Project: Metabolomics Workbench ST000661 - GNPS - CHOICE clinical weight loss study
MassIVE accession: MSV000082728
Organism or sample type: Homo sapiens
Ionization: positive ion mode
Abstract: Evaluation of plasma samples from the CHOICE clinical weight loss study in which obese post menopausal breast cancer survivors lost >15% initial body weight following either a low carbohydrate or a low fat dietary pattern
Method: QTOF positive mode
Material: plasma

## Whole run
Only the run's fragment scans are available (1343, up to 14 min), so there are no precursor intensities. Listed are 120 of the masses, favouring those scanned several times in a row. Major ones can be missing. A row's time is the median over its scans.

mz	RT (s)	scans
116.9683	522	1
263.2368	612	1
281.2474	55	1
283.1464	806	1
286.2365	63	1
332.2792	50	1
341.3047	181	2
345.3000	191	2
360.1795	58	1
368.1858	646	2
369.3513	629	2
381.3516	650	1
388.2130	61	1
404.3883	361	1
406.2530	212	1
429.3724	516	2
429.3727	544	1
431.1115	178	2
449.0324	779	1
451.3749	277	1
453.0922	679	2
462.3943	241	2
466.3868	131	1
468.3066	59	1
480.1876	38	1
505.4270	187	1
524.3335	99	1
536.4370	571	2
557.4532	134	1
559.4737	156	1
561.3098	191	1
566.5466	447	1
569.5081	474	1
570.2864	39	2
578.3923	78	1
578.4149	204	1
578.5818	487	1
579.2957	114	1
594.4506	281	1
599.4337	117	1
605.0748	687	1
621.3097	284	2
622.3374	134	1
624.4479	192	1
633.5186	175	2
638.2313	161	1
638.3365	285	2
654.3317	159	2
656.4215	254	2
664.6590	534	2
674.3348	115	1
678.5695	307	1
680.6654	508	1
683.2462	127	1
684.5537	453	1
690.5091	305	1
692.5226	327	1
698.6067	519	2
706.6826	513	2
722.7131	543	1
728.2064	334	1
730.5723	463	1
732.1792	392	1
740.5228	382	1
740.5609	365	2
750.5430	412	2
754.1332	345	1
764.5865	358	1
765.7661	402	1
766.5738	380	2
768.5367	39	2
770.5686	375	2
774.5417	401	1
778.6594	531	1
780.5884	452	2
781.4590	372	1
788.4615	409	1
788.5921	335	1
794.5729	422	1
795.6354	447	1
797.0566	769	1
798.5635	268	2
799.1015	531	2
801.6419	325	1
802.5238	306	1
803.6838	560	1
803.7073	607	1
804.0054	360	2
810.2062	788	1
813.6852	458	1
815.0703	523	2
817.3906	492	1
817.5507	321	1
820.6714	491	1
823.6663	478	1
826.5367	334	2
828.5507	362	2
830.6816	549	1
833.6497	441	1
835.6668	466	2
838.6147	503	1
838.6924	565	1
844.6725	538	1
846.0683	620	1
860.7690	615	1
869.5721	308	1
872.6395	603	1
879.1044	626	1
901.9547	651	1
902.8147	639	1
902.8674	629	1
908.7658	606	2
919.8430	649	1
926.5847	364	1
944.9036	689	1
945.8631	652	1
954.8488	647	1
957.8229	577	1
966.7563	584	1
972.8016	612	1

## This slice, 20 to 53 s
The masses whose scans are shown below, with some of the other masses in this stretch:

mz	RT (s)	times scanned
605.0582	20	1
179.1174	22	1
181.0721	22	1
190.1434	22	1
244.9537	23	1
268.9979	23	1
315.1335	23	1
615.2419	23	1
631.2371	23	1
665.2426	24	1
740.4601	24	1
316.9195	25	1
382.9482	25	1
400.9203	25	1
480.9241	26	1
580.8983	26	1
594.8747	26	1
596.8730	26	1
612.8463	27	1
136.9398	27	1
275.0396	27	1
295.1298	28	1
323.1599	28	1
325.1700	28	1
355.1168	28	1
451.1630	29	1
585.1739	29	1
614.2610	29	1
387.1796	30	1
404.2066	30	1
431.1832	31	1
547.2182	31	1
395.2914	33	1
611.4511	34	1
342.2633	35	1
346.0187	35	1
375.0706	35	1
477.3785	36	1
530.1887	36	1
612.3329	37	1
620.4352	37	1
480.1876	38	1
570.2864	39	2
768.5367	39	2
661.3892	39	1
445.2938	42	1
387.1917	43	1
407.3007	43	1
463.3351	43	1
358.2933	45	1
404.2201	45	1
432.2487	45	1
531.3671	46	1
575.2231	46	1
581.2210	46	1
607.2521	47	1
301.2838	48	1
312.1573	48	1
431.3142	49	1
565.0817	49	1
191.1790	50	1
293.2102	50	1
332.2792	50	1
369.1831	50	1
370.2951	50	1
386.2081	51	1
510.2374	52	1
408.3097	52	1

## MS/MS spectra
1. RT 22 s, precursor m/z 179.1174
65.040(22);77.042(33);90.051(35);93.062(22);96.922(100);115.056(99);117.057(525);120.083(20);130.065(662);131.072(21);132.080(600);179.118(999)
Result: Composition C10H15N2O+; not identified further. Confidence 1.00. Class: Pyridines and derivatives.

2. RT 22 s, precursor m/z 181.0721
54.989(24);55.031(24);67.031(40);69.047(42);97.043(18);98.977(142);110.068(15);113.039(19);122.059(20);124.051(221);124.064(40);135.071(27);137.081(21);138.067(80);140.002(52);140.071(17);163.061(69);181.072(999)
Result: Losses from the precursor: H2O to 163.061, HNCO to 138.067. Fragment formulas: 163.061 C7H7N4O+, 138.067 C6H8N3O+, 124.051 C5H6N3O+. Likely formula C7H8N4O2 ([M+H]+, ion C7H9N4O2+).

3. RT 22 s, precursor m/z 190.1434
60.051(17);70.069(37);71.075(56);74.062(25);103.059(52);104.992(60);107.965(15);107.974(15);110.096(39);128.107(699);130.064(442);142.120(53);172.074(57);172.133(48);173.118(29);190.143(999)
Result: Best ion formula, uncertain: C9H20NO3+. Confidence 0.88.

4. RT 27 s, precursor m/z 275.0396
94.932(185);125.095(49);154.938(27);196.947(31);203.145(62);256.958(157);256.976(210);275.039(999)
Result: Likely inorganic or metal-containing ion. Confidence 0.65.

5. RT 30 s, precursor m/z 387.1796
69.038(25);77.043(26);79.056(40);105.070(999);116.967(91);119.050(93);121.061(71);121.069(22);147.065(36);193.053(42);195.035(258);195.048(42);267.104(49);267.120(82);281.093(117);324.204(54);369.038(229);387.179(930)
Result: Best ion formula, uncertain: C22H27O6+. A better scan would help confirm this. Confidence 0.71.
Ranked candidates for C22H26O6 [M+H]+:
0.24 Cc1ccc(C2OC3COC(c4ccc(C)cc4)OC3C(C(O)CO)O2)cc1
0.03 Cc1cccc(C2OC3COC(c4cccc(C)c4)OC3C(C(O)CO)O2)c1
0.03 Cc1ccc(C2OC3COC(c4ccccc4C)OC3C(C(O)CO)O2)cc1
0.70 none of these

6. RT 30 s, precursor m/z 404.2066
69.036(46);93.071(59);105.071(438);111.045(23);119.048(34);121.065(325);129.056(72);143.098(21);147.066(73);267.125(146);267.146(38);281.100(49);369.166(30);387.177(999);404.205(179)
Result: Composition C22H30NO6+; not identified further. Another ion of the same compound would help confirm this.

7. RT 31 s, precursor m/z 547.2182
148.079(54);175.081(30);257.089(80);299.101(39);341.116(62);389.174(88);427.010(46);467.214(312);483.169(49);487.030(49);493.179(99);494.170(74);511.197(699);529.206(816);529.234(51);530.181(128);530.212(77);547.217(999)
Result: Losses from the precursor: 2 H2O to 511.197. Likely formula C29H30N4O7 ([M+H]+, ion C29H31N4O7+). A better scan would help confirm this. Confidence 0.76.

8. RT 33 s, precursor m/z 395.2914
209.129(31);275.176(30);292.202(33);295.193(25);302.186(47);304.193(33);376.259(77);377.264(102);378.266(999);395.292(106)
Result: Losses from the precursor: NH3 to 378.266. Tentative formulas, best first: C22H39N2O4+ 0.67.

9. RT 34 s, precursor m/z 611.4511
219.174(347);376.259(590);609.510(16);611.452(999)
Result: Tentative formulas, best first: C35H63O8+ 0.39.

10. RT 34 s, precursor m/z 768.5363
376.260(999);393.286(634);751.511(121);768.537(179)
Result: Losses from the precursor: NH3 to 751.511. Tentatively CC(C)(C)C(=O)Nc1cc(NC(=O)C(C)(C)C)cc(NC(=O)C(C)(C)C)c1 (C21H33N3O3, [2M+NH4]+). Another ion of the same compound would help confirm this. Confidence 0.56.

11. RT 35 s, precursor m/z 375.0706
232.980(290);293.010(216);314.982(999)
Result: Likely inorganic or metal-containing ion. Confidence 0.80.

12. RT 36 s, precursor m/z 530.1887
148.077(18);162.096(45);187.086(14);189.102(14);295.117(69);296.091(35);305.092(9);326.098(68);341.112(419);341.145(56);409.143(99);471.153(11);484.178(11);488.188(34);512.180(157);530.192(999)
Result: Losses from the precursor: H2O to 512.180. Tentative formulas, best first: C30H26F2N3O4+ 0.11.

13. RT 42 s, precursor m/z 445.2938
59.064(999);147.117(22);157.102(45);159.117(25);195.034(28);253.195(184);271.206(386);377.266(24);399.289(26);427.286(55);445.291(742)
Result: Composition C27H41O5+; not identified further. A better scan would help confirm this.

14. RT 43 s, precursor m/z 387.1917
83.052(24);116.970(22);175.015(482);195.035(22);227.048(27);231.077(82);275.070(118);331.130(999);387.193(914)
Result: Losses from the precursor: C4H8 to 331.130. Best ion formula, uncertain: C21H27N2O5+. A better scan would help confirm this. Confidence 0.73.

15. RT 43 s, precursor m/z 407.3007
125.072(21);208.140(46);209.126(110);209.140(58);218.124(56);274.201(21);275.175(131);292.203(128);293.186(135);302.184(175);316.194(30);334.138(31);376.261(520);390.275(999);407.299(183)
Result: Fragment formulas: 390.275 C22H36N3O3+, 376.261 C21H34N3O3+, 293.186 C16H25N2O3+. Likely formula C22H35N3O3 ([M+NH4]+, ion C22H39N4O3+). Confidence 0.73.

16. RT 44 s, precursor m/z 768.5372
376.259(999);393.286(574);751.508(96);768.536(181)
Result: Best ion formula, uncertain: C42H70N7O6+. Another ion of the same compound would help confirm this. Confidence 0.61.

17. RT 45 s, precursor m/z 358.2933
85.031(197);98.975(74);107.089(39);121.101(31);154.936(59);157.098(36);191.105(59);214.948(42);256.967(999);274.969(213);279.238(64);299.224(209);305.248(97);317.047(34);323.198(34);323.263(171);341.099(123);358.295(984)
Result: Best ion formula, uncertain: C20H40NO4+. A better scan would help confirm this. Some main peaks are unassigned, so the spectrum may be mixed.

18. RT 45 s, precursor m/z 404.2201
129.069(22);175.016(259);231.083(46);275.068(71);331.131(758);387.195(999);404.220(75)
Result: Likely metal adduct ion. Confidence 0.57.

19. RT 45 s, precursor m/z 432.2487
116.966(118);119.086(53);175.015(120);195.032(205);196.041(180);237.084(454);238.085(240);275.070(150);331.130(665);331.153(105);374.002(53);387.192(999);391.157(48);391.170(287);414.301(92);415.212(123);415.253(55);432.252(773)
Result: Losses from the precursor: C2H7N to 387.192. Fragments with one fitting formula: 119.086 C9H11+.

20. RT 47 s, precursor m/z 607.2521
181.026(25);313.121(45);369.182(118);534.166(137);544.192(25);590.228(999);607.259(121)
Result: Losses from the precursor: NH3 to 590.228. Tentative formulas, best first: C29H40ClN4O8+ 0.12; C32H36FN4O7+ 0.12.

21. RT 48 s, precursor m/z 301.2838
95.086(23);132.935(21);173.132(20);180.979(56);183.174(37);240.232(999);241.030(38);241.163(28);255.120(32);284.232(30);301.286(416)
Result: Tentative formulas, best first: C17H37N2O2+ 0.20.

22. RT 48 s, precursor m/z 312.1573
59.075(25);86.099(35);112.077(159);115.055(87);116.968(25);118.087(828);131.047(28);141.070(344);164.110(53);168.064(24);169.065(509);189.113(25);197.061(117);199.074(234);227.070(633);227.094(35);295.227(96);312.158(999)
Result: Tentatively Piperettine, O=C(C=CC=CC=Cc1ccc2c(c1)OCO2)N1CCCCC1 (C19H21NO3, [M+H]+). Confidence 0.69.
Ranked candidates for C19H21NO3 [M+H]+:
0.69 Piperettine, O=C(C=CC=CC=Cc1ccc2c(c1)OCO2)N1CCCCC1
0.31 none of these

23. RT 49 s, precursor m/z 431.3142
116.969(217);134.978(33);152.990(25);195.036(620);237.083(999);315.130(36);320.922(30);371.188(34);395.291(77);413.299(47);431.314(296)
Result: Composition C27H43O4+; not identified further. A better scan would help confirm this. Some main peaks are unassigned, so the spectrum may be mixed.

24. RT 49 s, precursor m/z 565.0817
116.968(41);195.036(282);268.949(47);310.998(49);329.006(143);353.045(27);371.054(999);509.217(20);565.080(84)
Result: Tentative formulas, best first: C16H27N2O16P2+ 0.20.

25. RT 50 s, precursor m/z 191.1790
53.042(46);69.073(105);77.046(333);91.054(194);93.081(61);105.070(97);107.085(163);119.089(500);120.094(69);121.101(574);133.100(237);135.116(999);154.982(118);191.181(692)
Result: Losses from the precursor: C4H8 to 135.116. Fragments with one fitting formula: 135.116 C10H15+, 121.101 C9H13+, 107.085 C8H11+, 105.070 C8H9+, 91.054 C7H7+. Often a marker: 91.054 (benzyl or tropylium); isomers are possible.

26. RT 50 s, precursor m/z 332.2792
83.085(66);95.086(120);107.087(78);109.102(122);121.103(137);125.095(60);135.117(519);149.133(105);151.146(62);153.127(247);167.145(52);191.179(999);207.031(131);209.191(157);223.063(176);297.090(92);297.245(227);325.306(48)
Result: Composition C18H38NO4+; not identified further. A better scan would help confirm this. Some main peaks are unassigned, so the spectrum may be mixed.

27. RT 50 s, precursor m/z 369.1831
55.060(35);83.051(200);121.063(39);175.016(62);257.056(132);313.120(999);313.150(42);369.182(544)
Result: Tentative formulas, best first: C19H30O5P+ 0.30.

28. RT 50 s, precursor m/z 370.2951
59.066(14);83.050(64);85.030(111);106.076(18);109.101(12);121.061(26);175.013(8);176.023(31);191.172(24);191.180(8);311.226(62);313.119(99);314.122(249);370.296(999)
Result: Best ion formula, uncertain: C21H40NO4+. A better scan would help confirm this.

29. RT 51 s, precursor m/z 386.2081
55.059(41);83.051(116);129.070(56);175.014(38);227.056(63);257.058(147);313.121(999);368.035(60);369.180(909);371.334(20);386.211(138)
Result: Fragments with one fitting formula: 129.070 C10H9+. Tentative formulas, best first: C16H33N3NaO4S+ 0.14.

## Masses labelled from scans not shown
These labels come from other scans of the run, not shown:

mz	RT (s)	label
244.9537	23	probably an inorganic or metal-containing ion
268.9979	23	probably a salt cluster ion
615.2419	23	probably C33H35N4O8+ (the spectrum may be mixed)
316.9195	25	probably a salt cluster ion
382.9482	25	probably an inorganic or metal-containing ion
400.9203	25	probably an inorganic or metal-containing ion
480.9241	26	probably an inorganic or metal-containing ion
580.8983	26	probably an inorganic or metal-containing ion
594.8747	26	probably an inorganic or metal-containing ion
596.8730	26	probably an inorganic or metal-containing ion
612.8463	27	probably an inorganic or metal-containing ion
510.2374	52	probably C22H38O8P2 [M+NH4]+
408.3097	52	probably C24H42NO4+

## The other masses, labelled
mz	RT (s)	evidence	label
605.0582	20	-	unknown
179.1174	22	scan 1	C10H15N2O+
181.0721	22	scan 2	probably C7H8N4O2 [M+H]+
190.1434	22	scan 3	tentatively C9H20NO3+
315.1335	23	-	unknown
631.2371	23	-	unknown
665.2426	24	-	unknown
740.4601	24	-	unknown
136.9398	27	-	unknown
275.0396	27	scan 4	probably an inorganic or metal-containing ion
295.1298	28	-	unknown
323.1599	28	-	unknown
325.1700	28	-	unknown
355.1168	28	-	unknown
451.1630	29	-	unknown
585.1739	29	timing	probably [M+K]+ of the molecule that gives 547.2182 (C29H30N4O7)
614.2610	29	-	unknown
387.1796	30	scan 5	tentatively C22H27O6+
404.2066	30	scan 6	probably C22H30NO6+
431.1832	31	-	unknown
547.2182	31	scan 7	probably C29H30N4O7 [M+H]+
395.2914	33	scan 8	unknown
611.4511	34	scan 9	unknown
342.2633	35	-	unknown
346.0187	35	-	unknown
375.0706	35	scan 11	probably an inorganic or metal-containing ion
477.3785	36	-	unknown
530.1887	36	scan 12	unknown
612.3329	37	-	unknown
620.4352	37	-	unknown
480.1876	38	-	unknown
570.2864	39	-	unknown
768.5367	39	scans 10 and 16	tentatively CC(C)(C)C(=O)Nc1cc(NC(=O)C(C)(C)C)cc(NC(=O)C(C)(C)C)c1, C21H33N3O3 [2M+NH4]+, usually a lab contaminant
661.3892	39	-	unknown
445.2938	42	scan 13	probably C27H41O5+
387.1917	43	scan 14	tentatively C21H27N2O5+
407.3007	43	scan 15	probably C22H35N3O3 [M+NH4]+
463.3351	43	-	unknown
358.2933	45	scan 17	tentatively C20H40NO4+ (the spectrum may be mixed)
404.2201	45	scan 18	probably a metal adduct ion
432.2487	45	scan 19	unknown
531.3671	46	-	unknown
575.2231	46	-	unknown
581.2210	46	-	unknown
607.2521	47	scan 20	unknown
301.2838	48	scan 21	unknown
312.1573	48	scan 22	tentatively Piperettine, C19H21NO3 [M+H]+
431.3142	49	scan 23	probably C27H43O4+ (the spectrum may be mixed)
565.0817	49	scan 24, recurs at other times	unknown (perhaps background, or a peak's tail)
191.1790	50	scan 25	unknown
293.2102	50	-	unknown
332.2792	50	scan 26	probably C18H38NO4+ (the spectrum may be mixed)
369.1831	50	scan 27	unknown
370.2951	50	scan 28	tentatively C21H40NO4+
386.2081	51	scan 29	unknown

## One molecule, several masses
- At 31 s, 2 masses probably come from one molecule, C29H30N4O7: 547.2182 [M+H]+ and 585.1739 [M+K]+.